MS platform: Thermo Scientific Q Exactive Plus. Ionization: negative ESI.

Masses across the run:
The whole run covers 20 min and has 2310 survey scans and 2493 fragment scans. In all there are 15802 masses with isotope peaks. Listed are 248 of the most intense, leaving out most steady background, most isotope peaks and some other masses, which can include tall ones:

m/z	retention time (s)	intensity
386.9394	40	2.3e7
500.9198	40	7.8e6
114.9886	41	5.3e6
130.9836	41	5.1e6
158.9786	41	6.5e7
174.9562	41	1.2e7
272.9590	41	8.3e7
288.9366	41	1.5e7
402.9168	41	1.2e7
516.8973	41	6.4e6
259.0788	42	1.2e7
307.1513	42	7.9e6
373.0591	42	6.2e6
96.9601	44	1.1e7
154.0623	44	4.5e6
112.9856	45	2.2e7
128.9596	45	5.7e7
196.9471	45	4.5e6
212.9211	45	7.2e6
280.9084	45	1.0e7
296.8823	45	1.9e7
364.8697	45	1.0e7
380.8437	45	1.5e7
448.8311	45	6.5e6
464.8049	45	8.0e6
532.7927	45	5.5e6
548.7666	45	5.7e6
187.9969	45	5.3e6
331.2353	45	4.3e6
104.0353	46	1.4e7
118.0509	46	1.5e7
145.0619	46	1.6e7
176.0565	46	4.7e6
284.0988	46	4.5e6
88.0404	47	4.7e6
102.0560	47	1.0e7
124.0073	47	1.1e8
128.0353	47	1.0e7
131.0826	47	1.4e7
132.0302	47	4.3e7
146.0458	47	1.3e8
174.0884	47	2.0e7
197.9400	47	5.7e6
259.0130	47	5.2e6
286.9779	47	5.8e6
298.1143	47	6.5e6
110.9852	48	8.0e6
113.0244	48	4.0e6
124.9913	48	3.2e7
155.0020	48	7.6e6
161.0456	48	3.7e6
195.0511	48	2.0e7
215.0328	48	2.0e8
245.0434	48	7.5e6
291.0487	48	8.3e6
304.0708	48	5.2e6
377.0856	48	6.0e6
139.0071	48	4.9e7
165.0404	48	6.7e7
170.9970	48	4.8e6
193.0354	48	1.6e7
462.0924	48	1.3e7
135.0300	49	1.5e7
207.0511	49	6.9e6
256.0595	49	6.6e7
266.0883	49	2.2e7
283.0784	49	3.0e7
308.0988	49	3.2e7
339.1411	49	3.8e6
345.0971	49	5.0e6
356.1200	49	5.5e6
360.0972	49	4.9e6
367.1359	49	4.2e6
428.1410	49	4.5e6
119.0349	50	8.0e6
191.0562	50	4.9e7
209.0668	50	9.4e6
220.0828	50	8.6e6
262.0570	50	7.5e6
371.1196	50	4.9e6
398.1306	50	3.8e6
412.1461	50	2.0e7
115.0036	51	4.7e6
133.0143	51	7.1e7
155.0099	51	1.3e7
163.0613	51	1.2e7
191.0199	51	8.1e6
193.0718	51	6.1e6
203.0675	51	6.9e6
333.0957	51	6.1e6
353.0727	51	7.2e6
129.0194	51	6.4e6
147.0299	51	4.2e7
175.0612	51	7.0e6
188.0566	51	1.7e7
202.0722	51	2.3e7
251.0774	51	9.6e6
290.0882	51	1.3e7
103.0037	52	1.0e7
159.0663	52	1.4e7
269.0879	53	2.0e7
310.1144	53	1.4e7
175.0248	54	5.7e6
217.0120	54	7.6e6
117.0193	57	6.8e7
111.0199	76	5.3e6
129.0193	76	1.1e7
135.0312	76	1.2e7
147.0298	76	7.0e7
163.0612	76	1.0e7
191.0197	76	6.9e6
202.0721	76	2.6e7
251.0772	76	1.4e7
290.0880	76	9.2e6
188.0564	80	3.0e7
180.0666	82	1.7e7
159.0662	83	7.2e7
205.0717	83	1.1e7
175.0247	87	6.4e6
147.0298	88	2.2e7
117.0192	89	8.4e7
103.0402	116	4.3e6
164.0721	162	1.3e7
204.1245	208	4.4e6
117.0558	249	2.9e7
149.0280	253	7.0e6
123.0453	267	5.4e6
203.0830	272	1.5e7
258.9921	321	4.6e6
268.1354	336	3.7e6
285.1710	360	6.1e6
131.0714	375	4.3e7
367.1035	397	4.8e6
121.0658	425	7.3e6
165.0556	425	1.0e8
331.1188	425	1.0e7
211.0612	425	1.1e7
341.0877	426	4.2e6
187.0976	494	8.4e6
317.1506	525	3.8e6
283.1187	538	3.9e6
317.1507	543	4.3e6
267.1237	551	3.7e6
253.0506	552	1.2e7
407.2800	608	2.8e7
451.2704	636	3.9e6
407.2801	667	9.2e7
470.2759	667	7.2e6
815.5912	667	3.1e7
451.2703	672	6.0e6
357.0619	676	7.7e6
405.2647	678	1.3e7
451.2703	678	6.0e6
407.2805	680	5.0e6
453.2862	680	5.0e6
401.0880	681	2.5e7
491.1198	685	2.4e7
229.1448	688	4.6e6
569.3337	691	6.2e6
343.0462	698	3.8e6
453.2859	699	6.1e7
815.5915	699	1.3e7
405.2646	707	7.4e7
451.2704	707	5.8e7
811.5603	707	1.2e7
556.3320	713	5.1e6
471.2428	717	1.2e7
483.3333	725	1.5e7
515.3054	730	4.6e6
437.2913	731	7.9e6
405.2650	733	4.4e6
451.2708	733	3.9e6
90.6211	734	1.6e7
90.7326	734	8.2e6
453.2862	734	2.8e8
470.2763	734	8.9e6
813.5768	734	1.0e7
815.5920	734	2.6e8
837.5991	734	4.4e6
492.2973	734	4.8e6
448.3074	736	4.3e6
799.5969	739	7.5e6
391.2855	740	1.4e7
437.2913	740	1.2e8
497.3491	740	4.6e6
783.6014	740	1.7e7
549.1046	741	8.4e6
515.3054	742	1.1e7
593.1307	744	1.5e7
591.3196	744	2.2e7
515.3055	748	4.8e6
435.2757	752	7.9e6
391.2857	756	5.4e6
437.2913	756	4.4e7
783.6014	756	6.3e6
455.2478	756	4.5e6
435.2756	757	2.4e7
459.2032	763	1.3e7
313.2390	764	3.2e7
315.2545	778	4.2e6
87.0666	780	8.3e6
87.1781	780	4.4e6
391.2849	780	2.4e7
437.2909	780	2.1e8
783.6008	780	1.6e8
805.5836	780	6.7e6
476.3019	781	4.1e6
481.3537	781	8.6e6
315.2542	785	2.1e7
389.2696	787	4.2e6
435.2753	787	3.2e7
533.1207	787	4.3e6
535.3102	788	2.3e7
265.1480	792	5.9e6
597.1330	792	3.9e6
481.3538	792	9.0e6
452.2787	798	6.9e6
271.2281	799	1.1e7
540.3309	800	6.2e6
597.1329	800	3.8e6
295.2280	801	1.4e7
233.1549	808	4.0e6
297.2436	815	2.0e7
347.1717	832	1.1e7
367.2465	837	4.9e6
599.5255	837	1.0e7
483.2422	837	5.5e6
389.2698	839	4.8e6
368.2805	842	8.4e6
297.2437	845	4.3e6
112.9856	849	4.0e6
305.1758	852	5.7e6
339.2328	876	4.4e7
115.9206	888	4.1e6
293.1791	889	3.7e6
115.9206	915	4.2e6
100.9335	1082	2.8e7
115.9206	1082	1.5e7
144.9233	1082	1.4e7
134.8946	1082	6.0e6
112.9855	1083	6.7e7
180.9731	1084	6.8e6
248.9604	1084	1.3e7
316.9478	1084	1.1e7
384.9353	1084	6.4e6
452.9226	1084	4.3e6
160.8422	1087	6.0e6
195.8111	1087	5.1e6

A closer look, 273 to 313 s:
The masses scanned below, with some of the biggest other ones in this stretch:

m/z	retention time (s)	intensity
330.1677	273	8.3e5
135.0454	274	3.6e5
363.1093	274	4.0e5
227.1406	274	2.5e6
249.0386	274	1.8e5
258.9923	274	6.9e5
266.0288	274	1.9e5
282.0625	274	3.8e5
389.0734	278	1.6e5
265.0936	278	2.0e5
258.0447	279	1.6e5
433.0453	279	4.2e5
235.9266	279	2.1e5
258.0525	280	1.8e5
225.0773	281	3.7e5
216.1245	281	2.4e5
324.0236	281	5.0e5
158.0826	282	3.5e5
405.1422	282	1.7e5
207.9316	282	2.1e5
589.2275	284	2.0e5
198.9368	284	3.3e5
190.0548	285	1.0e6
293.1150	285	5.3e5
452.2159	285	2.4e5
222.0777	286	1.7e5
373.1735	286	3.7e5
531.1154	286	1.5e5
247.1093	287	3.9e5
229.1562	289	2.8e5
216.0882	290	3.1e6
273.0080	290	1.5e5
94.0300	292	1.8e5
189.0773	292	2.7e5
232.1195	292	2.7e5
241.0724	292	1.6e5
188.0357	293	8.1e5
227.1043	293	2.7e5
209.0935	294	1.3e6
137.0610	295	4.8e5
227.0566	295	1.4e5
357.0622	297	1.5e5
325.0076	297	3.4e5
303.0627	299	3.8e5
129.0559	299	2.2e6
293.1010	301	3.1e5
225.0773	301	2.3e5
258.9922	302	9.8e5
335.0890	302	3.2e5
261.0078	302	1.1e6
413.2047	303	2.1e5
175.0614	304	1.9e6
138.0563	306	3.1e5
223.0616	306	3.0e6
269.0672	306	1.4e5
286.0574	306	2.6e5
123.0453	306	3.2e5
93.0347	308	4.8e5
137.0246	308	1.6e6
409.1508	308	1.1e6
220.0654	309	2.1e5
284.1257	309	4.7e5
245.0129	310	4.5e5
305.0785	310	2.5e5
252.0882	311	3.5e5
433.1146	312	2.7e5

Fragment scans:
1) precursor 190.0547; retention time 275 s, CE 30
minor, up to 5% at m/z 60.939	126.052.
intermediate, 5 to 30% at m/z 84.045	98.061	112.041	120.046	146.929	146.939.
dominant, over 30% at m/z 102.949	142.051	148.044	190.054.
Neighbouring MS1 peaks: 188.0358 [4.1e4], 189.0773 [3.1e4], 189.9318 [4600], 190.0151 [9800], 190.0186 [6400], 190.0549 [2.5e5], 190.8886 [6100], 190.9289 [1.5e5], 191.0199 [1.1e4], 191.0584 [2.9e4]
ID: Ion formula C7H12NO3S-; adduct and structure open. (p = 1.00). Class: Carboxylic acids and derivatives.
Annotated peaks: 84.045 = C4H6NO-; 98.061 = C5H8NO- (loss of C2H4O2S); 112.041 = C5H6NO2- (loss of C2H6OS); 120.046 = C7H6NO-; 142.051 = C6H8NO3- (loss of CH4S); 148.044 = C5H10NO2S- (loss of C2H2O); 190.054 = C7H12NO3S- (precursor)

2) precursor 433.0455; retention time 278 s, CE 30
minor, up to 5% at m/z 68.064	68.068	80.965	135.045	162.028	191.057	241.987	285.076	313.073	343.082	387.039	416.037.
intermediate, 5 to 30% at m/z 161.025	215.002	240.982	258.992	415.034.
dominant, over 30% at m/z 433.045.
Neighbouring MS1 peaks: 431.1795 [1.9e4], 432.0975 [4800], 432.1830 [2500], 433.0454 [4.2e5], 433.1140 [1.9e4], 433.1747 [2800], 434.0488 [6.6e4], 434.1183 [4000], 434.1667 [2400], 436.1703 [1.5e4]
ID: Ion formula probably C16H17O12S-. (p = 0.83).
Annotated peaks: 80.965 = HO3S-; 161.025 = C9H5O3-; 191.057 = C7H11O6-; 215.002 = C8H7O5S-; 240.982 = C9H5O6S-; 258.992 = C9H7O7S-; 387.039 = C15H15O10S- (loss of CH2O2); 415.034 = C16H15O11S- (loss of H2O); 433.045 = C16H17O12S- (precursor)

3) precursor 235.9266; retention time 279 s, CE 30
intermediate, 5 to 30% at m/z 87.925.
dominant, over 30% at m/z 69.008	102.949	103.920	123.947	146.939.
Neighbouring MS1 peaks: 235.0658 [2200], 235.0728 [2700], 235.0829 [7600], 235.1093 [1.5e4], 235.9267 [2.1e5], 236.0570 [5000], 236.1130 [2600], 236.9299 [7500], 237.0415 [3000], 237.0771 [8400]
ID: Likely inorganic or metal-containing ion. (p = 0.80)

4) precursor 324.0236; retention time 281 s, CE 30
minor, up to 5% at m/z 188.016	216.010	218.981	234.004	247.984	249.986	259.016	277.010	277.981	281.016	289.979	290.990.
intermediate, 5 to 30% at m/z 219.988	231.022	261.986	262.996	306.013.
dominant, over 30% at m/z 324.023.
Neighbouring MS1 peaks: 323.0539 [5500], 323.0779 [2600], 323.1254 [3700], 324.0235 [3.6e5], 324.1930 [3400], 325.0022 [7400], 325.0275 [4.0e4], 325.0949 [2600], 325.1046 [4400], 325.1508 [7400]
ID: Likely Urothion, CSc1c(C(O)CO)sc2nc3nc(N)[nH]c(=O)c3nc12 (C11H11N5O3S2, [M-H]-). (p = 0.74).
Annotated peaks: 231.022 = C9H5N5OS-•; 306.013 = C11H8N5O2S2- (loss of H2O); 324.023 = C11H10N5O3S2- (precursor)
Structure candidates for C11H11N5O3S2 [M-H]-, most likely first: Urothion, CSc1c(C(O)CO)sc2nc3nc(N)[nH]c(=O)c3nc12, p=0.74; not listed, p=0.26

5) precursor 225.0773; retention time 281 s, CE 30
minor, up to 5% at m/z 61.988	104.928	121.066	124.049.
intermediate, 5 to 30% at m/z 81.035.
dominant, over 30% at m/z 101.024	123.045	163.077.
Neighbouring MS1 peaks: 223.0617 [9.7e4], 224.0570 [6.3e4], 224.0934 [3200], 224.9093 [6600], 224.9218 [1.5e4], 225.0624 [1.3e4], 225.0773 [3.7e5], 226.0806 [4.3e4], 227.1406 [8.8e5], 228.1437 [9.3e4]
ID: Ion formula C11H13O5-; adduct and structure open. (p = 1.00).
Annotated peaks: 81.035 = C5H5O-; 101.024 = C4H5O3-; 123.045 = C7H7O2-; 163.077 = C10H11O2- (loss of CH2O3)

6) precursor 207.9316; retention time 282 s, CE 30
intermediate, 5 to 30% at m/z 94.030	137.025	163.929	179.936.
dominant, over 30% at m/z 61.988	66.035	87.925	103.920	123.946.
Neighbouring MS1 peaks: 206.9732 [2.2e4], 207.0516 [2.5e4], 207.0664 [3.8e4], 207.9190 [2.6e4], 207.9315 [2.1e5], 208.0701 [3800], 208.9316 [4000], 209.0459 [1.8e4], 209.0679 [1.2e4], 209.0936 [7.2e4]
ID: Likely inorganic or metal-containing ion. (p = 0.80)

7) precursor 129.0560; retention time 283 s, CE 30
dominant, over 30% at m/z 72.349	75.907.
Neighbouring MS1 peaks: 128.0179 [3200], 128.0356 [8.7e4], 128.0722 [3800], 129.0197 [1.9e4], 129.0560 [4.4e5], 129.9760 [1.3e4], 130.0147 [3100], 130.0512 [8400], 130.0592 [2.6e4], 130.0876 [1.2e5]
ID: Ion formula C6H9O3-; adduct and structure open. This scan alone may not settle the call. Much of the strong signal is not assigned to this ion.

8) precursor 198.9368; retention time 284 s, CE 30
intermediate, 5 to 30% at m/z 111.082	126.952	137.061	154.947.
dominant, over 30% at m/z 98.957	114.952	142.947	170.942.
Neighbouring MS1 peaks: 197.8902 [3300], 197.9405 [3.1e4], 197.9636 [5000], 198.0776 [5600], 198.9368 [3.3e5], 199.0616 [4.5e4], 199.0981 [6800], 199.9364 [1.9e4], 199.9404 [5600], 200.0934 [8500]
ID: Likely inorganic or metal-containing ion. (p = 0.80)

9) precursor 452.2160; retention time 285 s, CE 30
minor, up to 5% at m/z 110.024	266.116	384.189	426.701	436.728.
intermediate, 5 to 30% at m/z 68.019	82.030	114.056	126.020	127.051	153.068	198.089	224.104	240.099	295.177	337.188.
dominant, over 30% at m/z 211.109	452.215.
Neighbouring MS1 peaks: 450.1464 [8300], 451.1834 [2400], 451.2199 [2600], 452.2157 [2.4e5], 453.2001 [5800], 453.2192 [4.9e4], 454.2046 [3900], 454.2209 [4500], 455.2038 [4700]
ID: No confident formula. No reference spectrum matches.

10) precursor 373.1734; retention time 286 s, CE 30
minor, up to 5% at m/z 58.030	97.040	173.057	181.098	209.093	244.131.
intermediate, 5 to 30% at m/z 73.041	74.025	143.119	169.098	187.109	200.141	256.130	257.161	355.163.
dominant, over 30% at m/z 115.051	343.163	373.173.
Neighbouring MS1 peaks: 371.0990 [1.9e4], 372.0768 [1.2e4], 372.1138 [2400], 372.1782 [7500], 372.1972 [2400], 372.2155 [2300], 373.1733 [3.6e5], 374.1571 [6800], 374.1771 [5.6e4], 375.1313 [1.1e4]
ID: Likely formula C15H26N4O7 ([M-H]-, ion C15H25N4O7-). (p = 0.99). Class: Polypeptides.
Annotated peaks: 58.030 = C2H4NO-; 73.041 = C2H5N2O-; 74.025 = C2H4NO2-; 97.040 = C4H5N2O-; 115.051 = C4H7N2O2-; 143.119 = C7H15N2O-; 169.098 = C8H13N2O2-; 173.057 = C6H9N2O4-; 181.098 = C9H13N2O2-; 187.109 = C8H15N2O3-; 200.141 = C9H18N3O2-; 209.093 = C10H13N2O3-; 244.131 = C10H18N3O4-; 256.130 = C11H18N3O4-; 257.161 = C11H21N4O3-; 343.163 = C14H23N4O6- (loss of CH2O); 355.163 = C15H23N4O6- (loss of H2O); 373.173 = C15H25N4O7- (precursor)

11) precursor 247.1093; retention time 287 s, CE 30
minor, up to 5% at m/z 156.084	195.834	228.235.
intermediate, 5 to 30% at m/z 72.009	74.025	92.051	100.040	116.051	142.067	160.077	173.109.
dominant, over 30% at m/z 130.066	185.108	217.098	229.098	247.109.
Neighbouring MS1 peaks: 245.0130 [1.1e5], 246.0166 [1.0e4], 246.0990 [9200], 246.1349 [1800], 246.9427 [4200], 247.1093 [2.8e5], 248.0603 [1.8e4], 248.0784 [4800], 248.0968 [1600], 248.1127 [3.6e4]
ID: Likely formula C13H16N2O3 ([M-H]-, ion C13H15N2O3-). (p = 0.99).
Annotated peaks: 72.009 = C2H2NO2-; 74.025 = C2H4NO2-; 92.051 = C6H6N-; 100.040 = C4H6NO2-; 116.051 = C8H6N-; 130.066 = C9H8N-; 142.067 = C10H8N-; 160.077 = C10H10NO- (loss of C3H5NO2); 173.109 = C11H13N2- (loss of C2H2O3); 185.108 = C12H13N2- (loss of CH2O3); 217.098 = C12H13N2O2- (loss of CH2O); 229.098 = C13H13N2O2- (loss of H2O); 247.109 = C13H15N2O3- (precursor)
Structure candidates for C13H16N2O3 [M-H]-, most likely first: 2-amino-3-[2-(2-hydroxyethyl)-1H-indol-3-yl]propanoic acid, NC(Cc1c(CCO)[nH]c2ccccc12)C(=O)O, p=0.34; NC(CC12OCCC1Nc1ccccc12)C(=O)O, p=0.09; NC(CC12CCOC1Nc1ccccc12)C(=O)O, p=0.06; NC(CC12COCC1Nc1ccccc12)C(=O)O, p=0.04; not listed, p=0.47

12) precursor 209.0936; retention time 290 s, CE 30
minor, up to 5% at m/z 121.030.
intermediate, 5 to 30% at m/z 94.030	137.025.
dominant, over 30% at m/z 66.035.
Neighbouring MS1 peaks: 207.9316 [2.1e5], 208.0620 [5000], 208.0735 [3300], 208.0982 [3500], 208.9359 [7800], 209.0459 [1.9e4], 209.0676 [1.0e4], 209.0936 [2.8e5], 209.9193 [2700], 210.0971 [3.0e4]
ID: Likely formula C10H14N2O3 ([M-H]-, ion C10H13N2O3-). (p = 0.97). Class: Carboxylic acids and derivatives.
Annotated peaks: 66.035 = C4H4N-; 94.030 = C5H4NO-; 137.025 = C7H5O3- (loss of C3H8N2)
Structure candidates for C10H14N2O3 [M-H]-, most likely first: 3-methyl-2-(1H-pyrrole-2-carbonylamino)butanoic acid, CC(C)C(NC(=O)c1ccc[nH]1)C(=O)O, p=0.40; 1-(6-hydroxy-3-pyridyl)-4-(methylamino)butan-1-one, CNCCCC(=O)c1ccc(O)nc1O, p=0.05; CC(C)C(N)C(=O)n1cccc1C(=O)O (in silico), p=0.03; not listed, p=0.52

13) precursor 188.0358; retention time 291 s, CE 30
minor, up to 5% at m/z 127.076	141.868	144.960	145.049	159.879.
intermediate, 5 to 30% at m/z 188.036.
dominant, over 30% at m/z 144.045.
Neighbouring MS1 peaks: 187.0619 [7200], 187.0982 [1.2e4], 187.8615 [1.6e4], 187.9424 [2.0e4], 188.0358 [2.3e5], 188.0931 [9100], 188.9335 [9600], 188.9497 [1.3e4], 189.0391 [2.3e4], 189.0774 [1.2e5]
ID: Likely formula C10H7NO3 ([M-H]-, ion C10H6NO3-). This scan alone may not settle the call. (p = 0.93).
Annotated peaks: 144.045 = C9H6NO- (loss of CO2); 188.036 = C10H6NO3- (precursor)
Structure candidates for C10H7NO3 [M-H]-, most likely first: Kynurenic acid, O=C(O)c1cc(=O)c2ccccc2[nH]1, p=0.32; 4-oxo-1H-quinoline-3-carboxylic acid, O=C(O)c1cnc2ccccc2c1O, p=0.03; not listed, p=0.65

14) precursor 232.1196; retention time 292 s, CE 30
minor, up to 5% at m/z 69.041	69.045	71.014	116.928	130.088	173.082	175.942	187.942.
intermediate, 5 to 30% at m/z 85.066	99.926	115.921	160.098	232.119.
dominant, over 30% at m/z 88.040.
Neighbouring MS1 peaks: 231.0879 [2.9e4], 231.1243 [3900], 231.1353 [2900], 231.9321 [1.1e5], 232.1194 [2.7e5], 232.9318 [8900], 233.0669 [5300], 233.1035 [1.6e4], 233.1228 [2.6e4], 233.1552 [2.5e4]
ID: Likely formula C10H19NO5 ([M-H]-, ion C10H18NO5-). (p = 0.96).
Annotated peaks: 71.014 = C3H3O2-; 85.066 = C5H9O-; 88.040 = C3H6NO2-; 160.098 = C7H14NO3- (loss of C3H4O2); 232.119 = C10H18NO5- (precursor)
Structure candidates for C10H19NO5 [M-H]-, most likely first: CC(O)C(C)(C)C(O)C(=O)NCCC(=O)O, p=0.45; CC(C)(CCO)C(O)C(=O)NCCC(=O)O, p=0.04; COCC(C)(C)C(O)C(=O)NCCC(=O)O, p=0.03; not listed, p=0.48

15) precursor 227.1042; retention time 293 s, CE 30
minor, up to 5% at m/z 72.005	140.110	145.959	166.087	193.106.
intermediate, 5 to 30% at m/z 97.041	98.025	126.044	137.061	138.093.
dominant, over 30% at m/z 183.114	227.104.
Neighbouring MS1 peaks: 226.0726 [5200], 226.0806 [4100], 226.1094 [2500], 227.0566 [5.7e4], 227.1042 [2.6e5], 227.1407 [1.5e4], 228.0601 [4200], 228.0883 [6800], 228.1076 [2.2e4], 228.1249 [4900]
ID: Likely formula C10H16N2O4 ([M-H]-, ion C10H15N2O4-). (p = 0.98). Class: Carboxylic acids and derivatives.
Annotated peaks: 97.041 = C4H5N2O-; 98.025 = C4H4NO2-; 137.061 = C8H9O2- (loss of C2H6N2O2); 138.093 = C8H12NO- (loss of C2H3NO3); 183.114 = C9H15N2O2- (loss of CO2); 227.104 = C10H15N2O4- (precursor)
Structure candidates for C10H16N2O4 [M-H]-, most likely first: CC(C)CC1NC(=O)C(CC(=O)O)NC1=O, p=0.14; 2-(5-butan-2-yl-3,6-dioxopiperazin-2-yl)acetic acid, CCC(C)C1NC(=O)C(CC(=O)O)NC1=O (in silico), p=0.08; not listed, p=0.78

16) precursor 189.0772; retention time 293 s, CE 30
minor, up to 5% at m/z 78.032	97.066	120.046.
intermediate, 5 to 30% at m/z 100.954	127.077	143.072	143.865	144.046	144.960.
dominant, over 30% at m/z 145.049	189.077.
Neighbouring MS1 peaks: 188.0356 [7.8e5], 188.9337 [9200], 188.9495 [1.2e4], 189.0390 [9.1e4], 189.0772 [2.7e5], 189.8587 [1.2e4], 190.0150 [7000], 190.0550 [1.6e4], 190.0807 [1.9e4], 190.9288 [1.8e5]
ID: Losses from the precursor: CH2O2 to 143.072. No confident formula. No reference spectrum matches.

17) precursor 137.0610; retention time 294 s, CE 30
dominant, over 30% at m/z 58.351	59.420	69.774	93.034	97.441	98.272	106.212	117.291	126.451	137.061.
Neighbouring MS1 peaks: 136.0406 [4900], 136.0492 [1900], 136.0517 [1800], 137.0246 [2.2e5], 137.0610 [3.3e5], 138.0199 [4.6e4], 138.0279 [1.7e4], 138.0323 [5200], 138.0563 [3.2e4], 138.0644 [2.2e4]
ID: Appears at about the same time as scan 15, which has this ion among its fragments, so it may be a piece formed before the scan. Going by this scan only: Ion formula C8H9O2-; adduct and structure open. This scan alone may not settle the call. Much of the strong signal is not assigned to this ion.

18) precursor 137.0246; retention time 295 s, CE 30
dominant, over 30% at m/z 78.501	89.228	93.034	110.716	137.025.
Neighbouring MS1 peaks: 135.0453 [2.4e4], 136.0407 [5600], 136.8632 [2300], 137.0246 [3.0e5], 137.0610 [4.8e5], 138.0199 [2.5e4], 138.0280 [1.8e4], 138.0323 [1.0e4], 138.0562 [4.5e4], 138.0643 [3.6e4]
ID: Ion formula C7H5O3-; adduct and structure open. This scan alone may not settle the call. The spectrum may be mixed.

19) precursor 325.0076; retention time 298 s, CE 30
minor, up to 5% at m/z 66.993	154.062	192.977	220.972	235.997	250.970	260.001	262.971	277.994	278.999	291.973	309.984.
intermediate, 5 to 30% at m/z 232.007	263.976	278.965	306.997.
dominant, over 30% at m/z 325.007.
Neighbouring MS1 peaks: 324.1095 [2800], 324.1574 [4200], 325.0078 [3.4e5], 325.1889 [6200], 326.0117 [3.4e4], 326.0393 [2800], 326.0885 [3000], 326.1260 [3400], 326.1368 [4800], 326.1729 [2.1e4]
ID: Ion formula probably C11H9N4O4S2-. (p = 0.81).
Annotated peaks: 277.994 = C10H6N4O2S2-•; 306.997 = C11H7N4O3S2- (loss of H2O); 309.984 = C10H6N4O4S2-•; 325.007 = C11H9N4O4S2- (precursor)

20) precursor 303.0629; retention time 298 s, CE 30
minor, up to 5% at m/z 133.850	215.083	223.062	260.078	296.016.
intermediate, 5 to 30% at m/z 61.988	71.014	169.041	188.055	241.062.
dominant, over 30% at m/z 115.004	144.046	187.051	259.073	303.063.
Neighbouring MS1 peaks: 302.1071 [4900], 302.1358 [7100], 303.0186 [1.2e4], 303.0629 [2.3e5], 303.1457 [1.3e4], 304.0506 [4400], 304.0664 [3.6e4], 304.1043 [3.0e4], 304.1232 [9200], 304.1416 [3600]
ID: Likely formula C14H12N2O6 ([M-H]-, ion C14H11N2O6-). (p = 0.99). Class: Carboxylic acids and derivatives.
Annotated peaks: 71.014 = C3H3O2-; 115.004 = C4H3O4-; 144.046 = C9H6NO-; 187.051 = C10H7N2O2-; 215.083 = C12H11N2O2- (loss of C2O4); 241.062 = C13H9N2O3- (loss of CH2O3); 259.073 = C13H11N2O4- (loss of CO2); 303.063 = C14H11N2O6- (precursor)
Structure candidates for C14H12N2O6 [M-H]-, most likely first: O=C(O)CC(NC(=O)c1nc2ccccc2cc1O)C(=O)O (in silico), p=0.13; 2-(2-oxo-1,2-dihydroquinoline-4-carboxamido)succinic acid, O=C(O)CC(NC(=O)c1cc(O)nc2ccccc12)C(=O)O, p=0.09; not listed, p=0.78

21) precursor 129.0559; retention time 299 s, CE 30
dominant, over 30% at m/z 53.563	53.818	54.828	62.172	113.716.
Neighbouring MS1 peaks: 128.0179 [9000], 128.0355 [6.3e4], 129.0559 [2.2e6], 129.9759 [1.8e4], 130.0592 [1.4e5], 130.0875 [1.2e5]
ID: Ion formula C6H9O3-; adduct and structure open. This scan alone may not settle the call. Much of the strong signal is not assigned to this ion.

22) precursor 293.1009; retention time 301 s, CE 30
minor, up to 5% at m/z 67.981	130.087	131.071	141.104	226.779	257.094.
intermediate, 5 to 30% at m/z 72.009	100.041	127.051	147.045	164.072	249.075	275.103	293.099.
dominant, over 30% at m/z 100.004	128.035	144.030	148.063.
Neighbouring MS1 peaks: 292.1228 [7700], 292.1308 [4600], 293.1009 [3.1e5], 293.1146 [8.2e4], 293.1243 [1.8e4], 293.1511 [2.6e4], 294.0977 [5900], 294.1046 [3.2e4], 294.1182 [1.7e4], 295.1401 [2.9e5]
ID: Ion formula C11H13N6O4-; adduct and structure open. (p = 0.91).
Annotated peaks: 72.009 = C2H2NO2-; 100.004 = C3H2NO3-; 100.041 = C4H6NO2-; 127.051 = C5H7N2O2-; 128.035 = C5H6NO3-; 144.030 = C5H6NO4-; 148.063 = C6H6N5-; 249.075 = C9H9N6O3- (loss of C2H4O); 293.099 = C11H13N6O4- (precursor)

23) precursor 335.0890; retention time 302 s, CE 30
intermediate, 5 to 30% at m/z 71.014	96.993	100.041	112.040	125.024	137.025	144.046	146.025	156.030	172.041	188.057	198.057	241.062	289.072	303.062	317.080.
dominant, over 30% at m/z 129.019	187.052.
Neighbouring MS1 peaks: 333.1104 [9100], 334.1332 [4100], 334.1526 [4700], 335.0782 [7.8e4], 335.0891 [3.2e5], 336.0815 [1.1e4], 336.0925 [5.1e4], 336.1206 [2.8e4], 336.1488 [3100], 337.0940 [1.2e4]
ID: Likely formula C15H16N2O7 ([M-H]-, ion C15H15N2O7-). (p = 0.99). Class: Carboxylic acids and derivatives.
Annotated peaks: 71.014 = C3H3O2-; 96.993 = C4HO3-; 100.041 = C4H6NO2-; 112.040 = C5H6NO2-; 125.024 = C6H5O3-; 129.019 = C5H5O4-; 137.025 = C7H5O3-; 144.046 = C9H6NO-; 156.030 = C6H6NO4-; 172.041 = C10H6NO2-; 187.052 = C10H7N2O2-; 188.057 = C7H10NO5-; 241.062 = C13H9N2O3- (loss of C2H6O4); 303.062 = C14H11N2O6- (loss of CH4O)
Structure candidates for C15H16N2O7 [M-H]-, most likely first: COC(=O)CC(NC(=O)CC1(O)C(=O)Nc2ccccc21)C(=O)O (in silico), p=0.11; not listed, p=0.89

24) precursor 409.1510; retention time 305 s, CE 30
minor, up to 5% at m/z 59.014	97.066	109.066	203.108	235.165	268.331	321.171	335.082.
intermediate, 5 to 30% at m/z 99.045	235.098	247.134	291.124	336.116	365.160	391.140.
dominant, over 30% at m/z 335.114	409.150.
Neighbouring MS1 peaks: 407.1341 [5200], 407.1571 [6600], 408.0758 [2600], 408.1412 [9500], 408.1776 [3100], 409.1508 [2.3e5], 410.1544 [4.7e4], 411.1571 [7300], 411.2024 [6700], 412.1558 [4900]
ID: Ion formula C20H25O9-; adduct and structure open. (p = 0.99). Class: Prenol lipids.
Annotated peaks: 99.045 = C5H7O2-; 235.098 = C13H15O4-; 247.134 = C15H19O3-; 291.124 = C16H19O5-; 321.171 = C18H25O5- (loss of C2O4); 335.114 = C17H19O7- (loss of C3H6O2); 365.160 = C19H25O7- (loss of CO2); 391.140 = C20H23O8- (loss of H2O); 409.150 = C20H25O9- (precursor)

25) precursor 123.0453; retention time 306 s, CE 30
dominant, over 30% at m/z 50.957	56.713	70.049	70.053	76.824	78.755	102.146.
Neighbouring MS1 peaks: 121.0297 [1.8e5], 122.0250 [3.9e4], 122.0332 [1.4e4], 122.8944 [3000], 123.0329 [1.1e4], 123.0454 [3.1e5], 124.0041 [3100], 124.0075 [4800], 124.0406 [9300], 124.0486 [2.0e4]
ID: Ion formula C7H7O2-; adduct and structure open. Much of the strong signal is not assigned to this ion.

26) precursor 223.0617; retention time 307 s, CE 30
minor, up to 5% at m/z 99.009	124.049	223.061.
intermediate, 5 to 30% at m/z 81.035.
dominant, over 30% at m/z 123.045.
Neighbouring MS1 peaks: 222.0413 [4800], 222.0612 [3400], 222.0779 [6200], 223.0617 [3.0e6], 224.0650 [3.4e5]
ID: Likely formula C11H12O5 ([M-H]-, ion C11H11O5-). (p = 0.99).
Annotated peaks: 81.035 = C5H5O-; 123.045 = C7H7O2-; 223.061 = C11H11O5- (precursor)
Structure candidates for C11H12O5 [M-H]-, most likely first: 4-(2,4-dihydroxy-6-methylphenyl)-4-oxobutanoic acid, Cc1cc(O)cc(O)c1C(=O)CCC(=O)O, p=0.18; O=C(O)CCC(=O)Cc1cc(O)cc(O)c1 (in silico), p=0.06; not listed, p=0.76

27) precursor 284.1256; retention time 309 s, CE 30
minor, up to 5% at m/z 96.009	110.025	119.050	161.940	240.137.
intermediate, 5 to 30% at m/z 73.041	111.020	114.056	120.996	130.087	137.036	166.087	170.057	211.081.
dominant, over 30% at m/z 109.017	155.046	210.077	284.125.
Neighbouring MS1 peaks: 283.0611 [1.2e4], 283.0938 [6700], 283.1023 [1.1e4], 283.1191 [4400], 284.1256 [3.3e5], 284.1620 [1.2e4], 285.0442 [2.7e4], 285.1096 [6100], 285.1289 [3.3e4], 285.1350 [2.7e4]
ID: Ion formula probably C12H18N3O5-. (p = 0.51).
Annotated peaks: 73.041 = C2H5N2O-; 109.017 = C5H3NO2-•; 114.056 = C5H8NO2-; 130.087 = C6H12NO2-; 137.036 = C6H5N2O2-; 155.046 = C6H7N2O3-; 166.087 = C9H12NO2-; 170.057 = C6H8N3O3-; 210.077 = C10H12NO4- (loss of C2H6N2O); 284.125 = C12H18N3O5- (precursor)

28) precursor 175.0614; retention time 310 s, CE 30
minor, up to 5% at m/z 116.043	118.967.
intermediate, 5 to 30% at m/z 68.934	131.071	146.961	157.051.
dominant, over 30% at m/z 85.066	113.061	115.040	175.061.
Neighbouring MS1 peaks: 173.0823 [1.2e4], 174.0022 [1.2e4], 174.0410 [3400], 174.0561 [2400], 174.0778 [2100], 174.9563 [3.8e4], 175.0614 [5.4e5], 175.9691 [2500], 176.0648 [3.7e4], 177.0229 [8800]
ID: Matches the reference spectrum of 2-Isopropylmalic acid. Formula C7H12O5, ion [M-H]-, structure CC(C)C(O)(CC(=O)O)C(=O)O. Belongs to Lipids and lipid-like molecules > Fatty Acyls.
Annotated peaks: 85.066 = C5H9O- (loss of C2H2O4); 113.061 = C6H9O2- (loss of CH2O3); 115.040 = C5H7O3- (loss of C2H4O2); 131.071 = C6H11O3- (loss of CO2); 157.051 = C7H9O4- (loss of H2O); 175.061 = C7H11O5- (precursor)

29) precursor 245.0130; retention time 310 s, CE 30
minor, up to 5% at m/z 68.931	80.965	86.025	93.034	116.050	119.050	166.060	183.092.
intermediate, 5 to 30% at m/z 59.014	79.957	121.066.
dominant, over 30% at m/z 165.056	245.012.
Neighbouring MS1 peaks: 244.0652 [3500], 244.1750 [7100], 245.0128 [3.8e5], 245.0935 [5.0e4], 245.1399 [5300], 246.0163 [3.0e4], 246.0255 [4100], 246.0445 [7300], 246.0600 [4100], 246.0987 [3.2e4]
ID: Likely formula C9H10O6S ([M-H]-, ion C9H9O6S-). (p = 0.97).
Annotated peaks: 59.014 = C2H3O2-; 80.965 = HO3S-; 119.050 = C8H7O-; 121.066 = C8H9O-; 165.056 = C9H9O3- (loss of SO3); 245.012 = C9H9O6S- (precursor)
Structure candidates for C9H10O6S [M-H]-, most likely first: 2-[4-(sulfooxy)phenyl]propanoic acid, CC(C(=O)O)c1ccc(OS(=O)(=O)O)cc1, p=0.13; 3-[4-(sulfooxy)phenyl]propanoic acid, O=C(O)CCc1ccc(OS(=O)(=O)O)cc1, p=0.12; 3-(3-Hydroxyphenyl)propionic acid sulfate, O=C(O)CCc1cccc(OS(=O)(=O)O)c1, p=0.11; not listed, p=0.64

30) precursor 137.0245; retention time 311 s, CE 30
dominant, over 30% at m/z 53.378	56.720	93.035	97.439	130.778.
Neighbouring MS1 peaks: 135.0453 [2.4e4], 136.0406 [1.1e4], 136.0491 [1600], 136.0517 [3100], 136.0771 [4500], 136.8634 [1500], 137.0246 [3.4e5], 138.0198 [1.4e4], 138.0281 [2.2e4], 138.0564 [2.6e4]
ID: Ion formula C7H5O3-; adduct and structure open. This scan alone may not settle the call. Much of the strong signal is not assigned to this ion.

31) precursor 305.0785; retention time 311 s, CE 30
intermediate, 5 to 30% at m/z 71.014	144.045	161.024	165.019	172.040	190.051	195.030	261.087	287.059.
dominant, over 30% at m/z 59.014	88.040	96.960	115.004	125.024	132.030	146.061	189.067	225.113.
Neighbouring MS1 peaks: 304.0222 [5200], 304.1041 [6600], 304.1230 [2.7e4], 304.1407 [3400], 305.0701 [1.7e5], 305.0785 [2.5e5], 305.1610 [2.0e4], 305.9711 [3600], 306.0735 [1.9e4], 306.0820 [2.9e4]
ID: Losses from the precursor: CO2 to 261.087. No confident formula. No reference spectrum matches.

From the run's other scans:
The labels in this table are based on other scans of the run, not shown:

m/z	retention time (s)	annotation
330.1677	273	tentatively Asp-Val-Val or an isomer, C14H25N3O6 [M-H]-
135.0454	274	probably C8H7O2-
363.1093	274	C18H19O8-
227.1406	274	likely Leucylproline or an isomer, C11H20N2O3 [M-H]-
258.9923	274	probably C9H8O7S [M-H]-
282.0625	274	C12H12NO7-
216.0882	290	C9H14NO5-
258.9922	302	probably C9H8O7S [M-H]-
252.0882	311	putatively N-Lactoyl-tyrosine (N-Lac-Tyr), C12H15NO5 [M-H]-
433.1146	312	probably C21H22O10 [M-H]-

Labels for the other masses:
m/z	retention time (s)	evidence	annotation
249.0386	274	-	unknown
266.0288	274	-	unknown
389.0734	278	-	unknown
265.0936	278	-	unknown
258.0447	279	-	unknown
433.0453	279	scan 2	tentatively C16H17O12S-
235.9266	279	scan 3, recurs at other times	probably an inorganic or metal-containing ion (perhaps background, or a peak's tail)
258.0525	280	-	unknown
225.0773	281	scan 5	C11H13O5-
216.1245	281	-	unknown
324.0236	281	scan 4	likely Urothion, C11H11N5O3S2 [M-H]-
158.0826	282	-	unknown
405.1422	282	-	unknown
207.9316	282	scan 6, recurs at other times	probably an inorganic or metal-containing ion (perhaps background, or a peak's tail)
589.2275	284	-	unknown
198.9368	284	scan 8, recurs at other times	probably an inorganic or metal-containing ion (perhaps background, or a peak's tail)
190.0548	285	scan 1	C7H12NO3S-
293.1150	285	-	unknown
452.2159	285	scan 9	unknown
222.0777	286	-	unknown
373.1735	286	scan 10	probably C15H26N4O7 [M-H]-
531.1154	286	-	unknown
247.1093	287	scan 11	probably C13H16N2O3 [M-H]-
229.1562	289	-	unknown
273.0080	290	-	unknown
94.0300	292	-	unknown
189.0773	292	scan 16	unknown
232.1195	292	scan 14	probably C10H19NO5 [M-H]-
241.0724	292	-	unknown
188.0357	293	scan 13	probably C10H7NO3 [M-H]-
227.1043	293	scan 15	probably C10H16N2O4 [M-H]-
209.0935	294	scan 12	probably C10H14N2O3 [M-H]-
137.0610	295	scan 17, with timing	C8H9O2-, probably an in-source fragment of the molecule that gives 227.1043 (C10H16N2O4)
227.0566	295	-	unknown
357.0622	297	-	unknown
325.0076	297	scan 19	tentatively C11H9N4O4S2-
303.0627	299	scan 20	probably C14H12N2O6 [M-H]-
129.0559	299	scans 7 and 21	probably C6H9O3- (the spectrum may be mixed)
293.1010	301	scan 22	C11H13N6O4-
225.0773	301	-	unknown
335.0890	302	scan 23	probably C15H16N2O7 [M-H]-
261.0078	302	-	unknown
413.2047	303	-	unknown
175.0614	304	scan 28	putatively 2-Isopropylmalic acid, C7H12O5 [M-H]-
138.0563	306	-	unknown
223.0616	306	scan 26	probably C11H12O5 [M-H]-
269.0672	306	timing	probably [M+HCOO]- of the molecule that gives 223.0616 (C11H12O5)
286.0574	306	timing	probably [M+NO3]- of the molecule that gives 223.0616 (C11H12O5)
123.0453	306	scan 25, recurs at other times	probably C7H7O2- (the spectrum may be mixed) (perhaps background, or a peak's tail)
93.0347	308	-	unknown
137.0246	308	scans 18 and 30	probably C7H5O3- (the spectrum may be mixed)
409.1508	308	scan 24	C20H25O9-
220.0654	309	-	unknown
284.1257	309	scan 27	tentatively C12H18N3O5-
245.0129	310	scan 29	probably C9H10O6S [M-H]-
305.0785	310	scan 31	unknown

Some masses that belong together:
- At 293 s, 2 masses probably come from one molecule, C10H16N2O4: 227.1043 [M-H]- and 137.0610 fragment.
- At 306 s, 3 masses probably come from one molecule, C11H12O5: 223.0616 [M-H]-, 269.0672 [M+HCOO]- and 286.0574 [M+NO3]-.